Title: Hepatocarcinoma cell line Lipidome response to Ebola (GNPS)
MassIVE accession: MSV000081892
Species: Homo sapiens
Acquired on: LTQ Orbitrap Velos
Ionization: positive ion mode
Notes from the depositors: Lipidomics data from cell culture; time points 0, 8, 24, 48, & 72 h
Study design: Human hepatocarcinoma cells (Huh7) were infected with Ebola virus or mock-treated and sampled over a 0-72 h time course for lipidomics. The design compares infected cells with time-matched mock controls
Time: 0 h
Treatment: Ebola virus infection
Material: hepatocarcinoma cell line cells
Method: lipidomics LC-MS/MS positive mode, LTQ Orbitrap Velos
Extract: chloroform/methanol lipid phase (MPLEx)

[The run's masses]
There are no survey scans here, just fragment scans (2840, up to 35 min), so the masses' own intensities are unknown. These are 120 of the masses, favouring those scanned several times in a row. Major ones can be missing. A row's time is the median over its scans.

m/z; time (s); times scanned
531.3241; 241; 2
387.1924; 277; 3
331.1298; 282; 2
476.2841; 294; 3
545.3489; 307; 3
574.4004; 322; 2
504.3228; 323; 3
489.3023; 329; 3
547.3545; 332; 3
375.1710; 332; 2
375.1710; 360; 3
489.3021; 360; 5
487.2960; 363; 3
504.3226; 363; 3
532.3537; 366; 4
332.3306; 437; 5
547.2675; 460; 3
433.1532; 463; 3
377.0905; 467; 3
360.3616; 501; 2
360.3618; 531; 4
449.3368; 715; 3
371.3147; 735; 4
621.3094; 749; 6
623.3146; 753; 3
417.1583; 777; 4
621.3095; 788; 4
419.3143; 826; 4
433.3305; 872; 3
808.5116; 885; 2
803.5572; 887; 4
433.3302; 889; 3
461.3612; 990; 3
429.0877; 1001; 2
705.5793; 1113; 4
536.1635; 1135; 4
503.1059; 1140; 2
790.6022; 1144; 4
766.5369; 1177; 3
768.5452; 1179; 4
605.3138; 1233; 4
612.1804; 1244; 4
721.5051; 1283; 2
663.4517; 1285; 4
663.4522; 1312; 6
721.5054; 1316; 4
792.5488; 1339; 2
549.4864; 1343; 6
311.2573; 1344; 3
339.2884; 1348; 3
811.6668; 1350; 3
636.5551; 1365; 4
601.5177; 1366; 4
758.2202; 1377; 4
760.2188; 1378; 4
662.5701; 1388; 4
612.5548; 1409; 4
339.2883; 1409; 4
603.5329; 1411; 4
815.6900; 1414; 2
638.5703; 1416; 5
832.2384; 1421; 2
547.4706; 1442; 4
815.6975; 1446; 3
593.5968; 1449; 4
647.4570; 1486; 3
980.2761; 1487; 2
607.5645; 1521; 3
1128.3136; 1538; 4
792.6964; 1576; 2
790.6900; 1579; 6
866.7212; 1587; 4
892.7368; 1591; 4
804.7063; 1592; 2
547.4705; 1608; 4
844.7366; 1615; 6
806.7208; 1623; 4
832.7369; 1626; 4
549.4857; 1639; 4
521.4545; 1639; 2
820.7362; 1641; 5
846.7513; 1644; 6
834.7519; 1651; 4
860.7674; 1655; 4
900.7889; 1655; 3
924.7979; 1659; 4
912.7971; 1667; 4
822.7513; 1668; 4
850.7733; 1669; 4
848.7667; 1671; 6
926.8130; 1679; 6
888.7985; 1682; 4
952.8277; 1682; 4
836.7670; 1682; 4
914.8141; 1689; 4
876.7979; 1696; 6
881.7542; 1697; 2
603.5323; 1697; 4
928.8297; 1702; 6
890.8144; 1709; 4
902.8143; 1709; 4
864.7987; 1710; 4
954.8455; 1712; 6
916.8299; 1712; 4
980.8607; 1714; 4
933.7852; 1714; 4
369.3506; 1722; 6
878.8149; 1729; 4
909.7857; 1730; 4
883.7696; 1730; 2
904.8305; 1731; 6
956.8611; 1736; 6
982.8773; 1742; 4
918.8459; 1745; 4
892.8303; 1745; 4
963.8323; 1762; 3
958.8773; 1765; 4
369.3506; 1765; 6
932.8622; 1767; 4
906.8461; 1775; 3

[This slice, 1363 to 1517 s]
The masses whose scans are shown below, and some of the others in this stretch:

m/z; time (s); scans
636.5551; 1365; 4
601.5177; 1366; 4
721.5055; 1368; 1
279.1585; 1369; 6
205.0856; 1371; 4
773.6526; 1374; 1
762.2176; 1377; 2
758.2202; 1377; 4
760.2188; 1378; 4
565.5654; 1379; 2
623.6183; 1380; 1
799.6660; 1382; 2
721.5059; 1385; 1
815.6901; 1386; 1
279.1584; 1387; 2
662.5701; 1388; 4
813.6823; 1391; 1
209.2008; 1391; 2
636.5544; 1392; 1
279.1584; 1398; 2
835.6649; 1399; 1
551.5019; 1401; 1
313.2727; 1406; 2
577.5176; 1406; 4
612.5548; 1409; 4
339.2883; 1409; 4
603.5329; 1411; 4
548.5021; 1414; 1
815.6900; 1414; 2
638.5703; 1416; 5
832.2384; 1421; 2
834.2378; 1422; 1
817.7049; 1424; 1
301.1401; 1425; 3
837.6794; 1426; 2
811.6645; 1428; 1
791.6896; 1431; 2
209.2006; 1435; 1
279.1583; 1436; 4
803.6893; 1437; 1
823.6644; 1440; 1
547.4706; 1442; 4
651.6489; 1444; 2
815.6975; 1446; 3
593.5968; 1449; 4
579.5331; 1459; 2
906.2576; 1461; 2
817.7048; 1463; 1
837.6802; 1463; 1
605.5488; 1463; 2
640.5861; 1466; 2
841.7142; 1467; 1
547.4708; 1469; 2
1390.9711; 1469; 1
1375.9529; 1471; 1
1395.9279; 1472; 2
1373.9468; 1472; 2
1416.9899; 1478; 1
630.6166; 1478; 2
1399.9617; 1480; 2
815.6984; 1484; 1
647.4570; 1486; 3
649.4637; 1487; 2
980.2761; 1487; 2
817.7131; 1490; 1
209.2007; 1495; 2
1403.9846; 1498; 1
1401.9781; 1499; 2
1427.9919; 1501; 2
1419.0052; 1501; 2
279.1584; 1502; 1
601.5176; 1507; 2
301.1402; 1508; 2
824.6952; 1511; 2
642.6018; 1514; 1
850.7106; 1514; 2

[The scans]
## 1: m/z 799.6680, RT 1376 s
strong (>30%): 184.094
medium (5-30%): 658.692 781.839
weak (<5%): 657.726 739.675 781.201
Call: Tentative composition C46H92N2O6P+. A better scan would help confirm this.

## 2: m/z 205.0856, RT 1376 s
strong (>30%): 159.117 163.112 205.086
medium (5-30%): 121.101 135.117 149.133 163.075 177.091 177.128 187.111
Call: Tentative composition C12H13O3+. A better scan would help confirm this.

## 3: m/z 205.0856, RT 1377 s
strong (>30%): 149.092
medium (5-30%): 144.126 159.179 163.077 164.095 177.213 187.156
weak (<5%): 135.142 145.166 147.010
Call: Tentative composition C12H13O3+. A better scan would help confirm this. Some main peaks are unassigned, so the spectrum may be mixed.

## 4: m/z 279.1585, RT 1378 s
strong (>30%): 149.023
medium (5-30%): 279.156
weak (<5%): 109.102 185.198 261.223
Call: Tentatively Dibutyl phthalate, CCCCOC(=O)c1ccccc1C(=O)OCCCC or a related isomer (C16H22O4, [M+H]+). Class: Benzene and substituted derivatives.
Peak assignments:
m/z 149.023 C8H5O3+
m/z 279.156 C16H23O4+ (precursor)

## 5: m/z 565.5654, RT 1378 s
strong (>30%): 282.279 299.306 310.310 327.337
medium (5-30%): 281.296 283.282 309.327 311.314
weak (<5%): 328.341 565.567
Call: [M+H]+ of C36H72N2O2; probably N-[2-(hexadecanoylamino)ethyl]octadecanamide, CCCCCCCCCCCCCCCCCC(=O)NCCNC(=O)CCCCCCCCCCCCCCC or a near isomer. Class: Fatty Acyls.
Peak assignments:
m/z 281.296 C18H37N2+
m/z 282.279 C18H36NO+
m/z 299.306 C18H39N2O+
m/z 309.327 C20H41N2+
m/z 310.310 C20H40NO+
m/z 327.337 C20H43N2O+
m/z 565.567 C36H73N2O2+ (precursor)

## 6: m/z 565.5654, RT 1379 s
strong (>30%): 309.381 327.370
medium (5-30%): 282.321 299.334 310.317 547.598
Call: The ion is C36H73N2O2+. A better scan would help confirm this. Some main peaks are unassigned, so the spectrum may be mixed.

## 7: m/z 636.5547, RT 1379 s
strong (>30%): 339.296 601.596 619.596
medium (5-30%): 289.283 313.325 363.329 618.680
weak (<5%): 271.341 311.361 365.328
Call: Tentative composition C39H74NO5+. Some main peaks are unassigned, so the spectrum may be mixed.

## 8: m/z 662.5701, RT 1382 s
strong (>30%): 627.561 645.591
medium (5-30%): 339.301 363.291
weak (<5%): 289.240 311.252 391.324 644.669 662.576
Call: Likely inorganic or metal-containing ion.

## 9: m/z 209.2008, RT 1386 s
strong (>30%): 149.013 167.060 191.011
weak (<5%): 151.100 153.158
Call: Likely siloxane background ion. A better scan would help confirm this.

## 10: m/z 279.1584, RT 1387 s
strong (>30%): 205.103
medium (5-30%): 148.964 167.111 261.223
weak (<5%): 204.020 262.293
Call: The ion is C16H23O4+. A better scan would help confirm this.

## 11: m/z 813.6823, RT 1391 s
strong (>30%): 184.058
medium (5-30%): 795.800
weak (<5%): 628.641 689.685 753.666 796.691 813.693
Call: Tentative composition C47H94N2O6P+. This ion alone may not settle the call. Some main peaks are unassigned, so the spectrum may be mixed.

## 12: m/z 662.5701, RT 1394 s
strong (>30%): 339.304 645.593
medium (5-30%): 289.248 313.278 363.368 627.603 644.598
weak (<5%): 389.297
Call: Tentative composition C41H76NO5+. A better scan would help confirm this. Some main peaks are unassigned, so the spectrum may be mixed.

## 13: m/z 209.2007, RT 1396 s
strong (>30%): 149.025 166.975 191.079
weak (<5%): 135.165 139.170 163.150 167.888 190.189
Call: Likely siloxane background ion. A better scan would help confirm this.

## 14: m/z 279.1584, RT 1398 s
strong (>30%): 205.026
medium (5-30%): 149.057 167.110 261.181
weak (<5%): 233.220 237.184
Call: The ion is C16H23O4+. A better scan would help confirm this. Some main peaks are unassigned, so the spectrum may be mixed.

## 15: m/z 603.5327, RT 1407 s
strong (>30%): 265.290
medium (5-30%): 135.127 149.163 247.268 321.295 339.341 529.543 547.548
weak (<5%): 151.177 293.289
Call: Tentative composition C39H71O4+.
Peak assignments:
m/z 265.290 C19H37+

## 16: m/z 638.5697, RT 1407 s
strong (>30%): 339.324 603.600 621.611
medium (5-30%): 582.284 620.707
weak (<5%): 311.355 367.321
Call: The ion is C39H76NO5+. A better scan would help confirm this. Some main peaks are unassigned, so the spectrum may be mixed.

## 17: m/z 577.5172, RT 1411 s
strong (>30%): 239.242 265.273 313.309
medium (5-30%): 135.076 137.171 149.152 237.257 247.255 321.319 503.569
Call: The ion is C37H69O4+. A better scan would help confirm this.

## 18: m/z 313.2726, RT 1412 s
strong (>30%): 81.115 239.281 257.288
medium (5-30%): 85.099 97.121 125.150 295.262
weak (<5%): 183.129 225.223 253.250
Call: Tentative composition C19H37O3+. Some main peaks are unassigned, so the spectrum may be mixed.

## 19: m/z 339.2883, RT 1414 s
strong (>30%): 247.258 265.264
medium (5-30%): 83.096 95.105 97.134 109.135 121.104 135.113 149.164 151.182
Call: The ion is C21H39O3+. A better scan would help confirm this. Some main peaks are unassigned, so the spectrum may be mixed.

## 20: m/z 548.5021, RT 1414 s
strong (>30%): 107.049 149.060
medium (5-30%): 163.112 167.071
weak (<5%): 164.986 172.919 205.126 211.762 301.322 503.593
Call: [M+NH4]+ of C35H62O3; probably Irganox 1076, CCCCCCCCCCCCCCCCCCOC(=O)CCc1cc(C(C)(C)C)c(O)c(C(C)(C)C)c1 or a near isomer. Class: Fatty Acyls.
Peak assignments:
m/z 107.049 C7H7O+
m/z 149.060 C9H9O2+
m/z 163.112 C11H15O+
m/z 167.071 C9H11O3+

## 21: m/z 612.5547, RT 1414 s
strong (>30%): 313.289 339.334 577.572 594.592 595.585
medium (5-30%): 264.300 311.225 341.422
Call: Tentative composition C37H74NO5+.

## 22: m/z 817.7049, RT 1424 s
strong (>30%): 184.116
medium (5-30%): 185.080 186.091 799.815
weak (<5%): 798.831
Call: Tentative composition C47H96N2O6P+. The selected precursor is its M+2 isotope peak.

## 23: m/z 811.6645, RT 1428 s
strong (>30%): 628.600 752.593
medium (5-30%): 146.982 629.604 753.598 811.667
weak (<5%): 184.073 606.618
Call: Likely the lipid SM 40:0;O2 (C45H93N2O6P, [M+Na]+).
Peak assignments:
m/z 146.982 C2H5NaO4P+
m/z 752.593 C42H84NNaO6P+
m/z 811.667 C45H93N2NaO6P+ (precursor)

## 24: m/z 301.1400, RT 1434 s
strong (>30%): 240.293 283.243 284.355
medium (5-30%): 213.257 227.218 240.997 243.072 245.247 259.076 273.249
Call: Tentative composition C16H22NaO4+. A better scan would help confirm this.

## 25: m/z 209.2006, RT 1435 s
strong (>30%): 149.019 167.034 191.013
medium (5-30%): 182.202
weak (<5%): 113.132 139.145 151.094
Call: The ion is C13H25N2+. A better scan would help confirm this. Some main peaks are unassigned, so the spectrum may be mixed.

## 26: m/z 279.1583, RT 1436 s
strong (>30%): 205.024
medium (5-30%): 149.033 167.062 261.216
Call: The ion is C16H23O4+. A better scan would help confirm this. Some main peaks are unassigned, so the spectrum may be mixed.

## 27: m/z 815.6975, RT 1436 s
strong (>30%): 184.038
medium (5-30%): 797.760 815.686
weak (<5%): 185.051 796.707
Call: The ion is C47H96N2O6P+.

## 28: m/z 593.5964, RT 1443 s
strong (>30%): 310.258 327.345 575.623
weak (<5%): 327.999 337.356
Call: The ion is C38H77N2O2+. A better scan would help confirm this. Some main peaks are unassigned, so the spectrum may be mixed.

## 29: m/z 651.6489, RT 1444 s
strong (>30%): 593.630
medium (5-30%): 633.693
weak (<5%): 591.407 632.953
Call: Likely inorganic or metal-containing ion.

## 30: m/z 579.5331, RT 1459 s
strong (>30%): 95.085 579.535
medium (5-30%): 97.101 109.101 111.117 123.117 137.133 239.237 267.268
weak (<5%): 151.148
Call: The ion is C37H71O4+. Class: Glycerolipids.
Peak assignments:
m/z 95.085 C7H11+
m/z 97.101 C7H13+
m/z 109.101 C8H13+
m/z 111.117 C8H15+
m/z 123.117 C9H15+
m/z 137.133 C10H17+
m/z 151.148 C11H19+
m/z 239.237 C16H31O+
m/z 267.268 C18H35O+
m/z 579.535 C37H71O4+ (precursor)

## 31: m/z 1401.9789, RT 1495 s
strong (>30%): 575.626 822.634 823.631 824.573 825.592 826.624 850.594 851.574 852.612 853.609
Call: Tentative composition C77H143O17P2+. This ion alone may not settle the call. Some main peaks are unassigned, so the spectrum may be mixed.

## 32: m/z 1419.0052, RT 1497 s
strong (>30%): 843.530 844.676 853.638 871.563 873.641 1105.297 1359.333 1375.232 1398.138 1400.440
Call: Tentative composition C77H146NO17P2+. This ion alone may not settle the call. Some main peaks are unassigned, so the spectrum may be mixed.

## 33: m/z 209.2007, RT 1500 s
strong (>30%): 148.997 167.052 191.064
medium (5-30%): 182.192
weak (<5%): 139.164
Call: The ion is C13H25N2+. A better scan would help confirm this. Some main peaks are unassigned, so the spectrum may be mixed.

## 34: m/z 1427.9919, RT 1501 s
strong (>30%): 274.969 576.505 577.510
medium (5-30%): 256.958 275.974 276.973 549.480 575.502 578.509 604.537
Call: Tentative composition C79H145O17P2+. The call may need more than this one scan.

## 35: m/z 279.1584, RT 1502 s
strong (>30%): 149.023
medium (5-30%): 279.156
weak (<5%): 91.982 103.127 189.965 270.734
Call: C16H23O4+; most likely C16H22O4 as [M+H]+. No structure assigned.
Peak assignments:
m/z 149.023 C8H5O3+
m/z 279.156 C16H23O4+ (precursor)
Possible structures for C16H22O4 [M+H]+ (probability):
Dibutyl phthalate, CCCCOC(=O)c1ccccc1C(=O)OCCCC (0.27)
Diisobutyl phthalate, CC(C)COC(=O)c1ccccc1C(=O)OCC(C)C (0.07)
Octyl hydrogen phthalate, CCCCCCCCOC(=O)c1ccccc1C(=O)O (0.06)
something else (0.60)

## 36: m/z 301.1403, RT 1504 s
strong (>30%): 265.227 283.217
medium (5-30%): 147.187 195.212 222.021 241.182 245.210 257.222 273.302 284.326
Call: Tentative composition C16H22NaO4+.

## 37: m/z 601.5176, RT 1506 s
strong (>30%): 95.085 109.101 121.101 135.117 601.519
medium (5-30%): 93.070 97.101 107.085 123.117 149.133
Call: C39H69O4+; most likely C39H70O5 as [M+H-H2O]+. No structure assigned.
Peak assignments:
m/z 93.070 C7H9+
m/z 95.085 C7H11+
m/z 97.101 C7H13+
m/z 107.085 C8H11+
m/z 109.101 C8H13+
m/z 121.101 C9H13+
m/z 123.117 C9H15+
m/z 135.117 C10H15+
m/z 149.133 C11H17+
m/z 601.519 C39H69O4+ (precursor)

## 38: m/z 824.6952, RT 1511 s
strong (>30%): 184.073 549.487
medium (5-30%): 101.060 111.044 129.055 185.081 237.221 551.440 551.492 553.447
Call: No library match. No confident formula. Small ions: 129.055 C6H9O3+, 111.044 C6H7O2+, 101.060 C5H9O2+.

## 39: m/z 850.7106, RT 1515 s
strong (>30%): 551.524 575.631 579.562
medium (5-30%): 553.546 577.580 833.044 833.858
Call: Tentative composition C51H96NO8+. A better scan would help confirm this.

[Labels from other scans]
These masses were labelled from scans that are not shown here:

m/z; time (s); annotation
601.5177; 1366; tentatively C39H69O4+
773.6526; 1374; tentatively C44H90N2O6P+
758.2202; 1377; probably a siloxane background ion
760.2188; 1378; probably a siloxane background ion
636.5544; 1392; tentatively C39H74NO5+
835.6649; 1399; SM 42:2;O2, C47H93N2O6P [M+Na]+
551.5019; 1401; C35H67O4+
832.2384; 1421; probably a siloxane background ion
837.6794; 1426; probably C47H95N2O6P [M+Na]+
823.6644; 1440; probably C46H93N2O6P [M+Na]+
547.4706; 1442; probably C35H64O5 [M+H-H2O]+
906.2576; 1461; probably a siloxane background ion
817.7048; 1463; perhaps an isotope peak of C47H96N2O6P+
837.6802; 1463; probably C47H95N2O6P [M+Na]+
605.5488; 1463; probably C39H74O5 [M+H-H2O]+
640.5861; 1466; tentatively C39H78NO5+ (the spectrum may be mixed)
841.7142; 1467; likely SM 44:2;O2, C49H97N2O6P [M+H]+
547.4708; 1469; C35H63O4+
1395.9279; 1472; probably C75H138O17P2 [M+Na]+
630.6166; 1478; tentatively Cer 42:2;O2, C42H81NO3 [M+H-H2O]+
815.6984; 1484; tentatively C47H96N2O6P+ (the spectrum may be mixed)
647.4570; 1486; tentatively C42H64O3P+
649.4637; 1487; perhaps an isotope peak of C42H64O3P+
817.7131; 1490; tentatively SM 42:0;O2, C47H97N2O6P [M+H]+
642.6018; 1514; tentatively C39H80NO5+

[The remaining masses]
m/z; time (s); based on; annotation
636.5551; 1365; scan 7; tentatively C39H74NO5+ (the spectrum may be mixed)
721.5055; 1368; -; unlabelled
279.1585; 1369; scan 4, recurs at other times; tentatively Dibutyl phthalate or an isomer, C16H22O4 [M+H]+, usually a lab contaminant (perhaps background, or a peak's tail)
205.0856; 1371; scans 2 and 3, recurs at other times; tentatively C12H13O3+ (perhaps background, or a peak's tail)
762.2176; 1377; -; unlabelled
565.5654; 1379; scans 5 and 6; likely N-[2-(hexadecanoylamino)ethyl]octadecanamide or an isomer, C36H72N2O2 [M+H]+, usually a lab contaminant
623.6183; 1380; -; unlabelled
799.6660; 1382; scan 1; tentatively C46H92N2O6P+
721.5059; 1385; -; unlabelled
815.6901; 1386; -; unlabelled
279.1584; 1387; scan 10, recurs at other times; probably C16H23O4+ (perhaps background, or a peak's tail)
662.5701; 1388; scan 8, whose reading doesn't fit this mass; unlabelled
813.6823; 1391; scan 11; tentatively C47H94N2O6P+ (the spectrum may be mixed)
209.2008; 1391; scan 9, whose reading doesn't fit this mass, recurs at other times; unlabelled (perhaps background, or a peak's tail)
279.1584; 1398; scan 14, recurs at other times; probably C16H23O4+ (the spectrum may be mixed) (perhaps background, or a peak's tail)
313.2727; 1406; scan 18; tentatively C19H37O3+ (the spectrum may be mixed)
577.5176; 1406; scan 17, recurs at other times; probably C37H69O4+ (perhaps background, or a peak's tail)
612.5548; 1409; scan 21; tentatively C37H74NO5+
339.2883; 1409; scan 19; probably C21H39O3+ (the spectrum may be mixed)
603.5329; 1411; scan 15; tentatively C39H71O4+
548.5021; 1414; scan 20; likely Irganox 1076 or an isomer, C35H62O3 [M+NH4]+, usually a lab contaminant
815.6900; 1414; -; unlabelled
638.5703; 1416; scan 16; probably C39H76NO5+ (the spectrum may be mixed)
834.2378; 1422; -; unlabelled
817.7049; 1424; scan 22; perhaps an isotope peak of C47H96N2O6P+
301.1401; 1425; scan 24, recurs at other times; tentatively C16H22NaO4+ (perhaps background, or a peak's tail)
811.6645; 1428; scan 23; likely SM 40:0;O2, C45H93N2O6P [M+Na]+
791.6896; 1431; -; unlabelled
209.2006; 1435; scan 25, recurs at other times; probably C13H25N2+ (the spectrum may be mixed) (perhaps background, or a peak's tail)
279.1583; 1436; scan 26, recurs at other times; probably C16H23O4+ (the spectrum may be mixed) (perhaps background, or a peak's tail)
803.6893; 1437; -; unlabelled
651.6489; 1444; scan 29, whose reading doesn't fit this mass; unlabelled
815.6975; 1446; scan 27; probably C47H96N2O6P+
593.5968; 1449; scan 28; probably C38H77N2O2+ (the spectrum may be mixed)
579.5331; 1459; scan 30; C37H71O4+
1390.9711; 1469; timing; probably [M+NH4]+ of the molecule that gives 1395.9279 (C75H138O17P2)
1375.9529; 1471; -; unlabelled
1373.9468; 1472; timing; probably [M+H]+ of the molecule that gives 1395.9279 (C75H138O17P2)
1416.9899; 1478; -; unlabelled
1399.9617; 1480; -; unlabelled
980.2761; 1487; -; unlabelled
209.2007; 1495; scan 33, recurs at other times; probably C13H25N2+ (the spectrum may be mixed) (perhaps background, or a peak's tail)
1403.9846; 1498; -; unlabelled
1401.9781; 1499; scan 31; tentatively C77H143O17P2+ (the spectrum may be mixed)
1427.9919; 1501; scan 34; tentatively C79H145O17P2+
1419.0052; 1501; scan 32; tentatively C77H146NO17P2+ (the spectrum may be mixed)
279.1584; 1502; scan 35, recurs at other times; probably C16H22O4 [M+H]+ (perhaps background, or a peak's tail)
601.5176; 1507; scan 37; probably C39H70O5 [M+H-H2O]+
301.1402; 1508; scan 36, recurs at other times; tentatively C16H22NaO4+ (perhaps background, or a peak's tail)
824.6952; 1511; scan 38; unlabelled
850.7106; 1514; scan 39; tentatively C51H96NO8+

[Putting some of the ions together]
- At 1472 s, 3 masses probably come from one molecule, C75H138O17P2: 1395.9279 [M+Na]+, 1373.9468 [M+H]+ and 1390.9711 [M+NH4]+.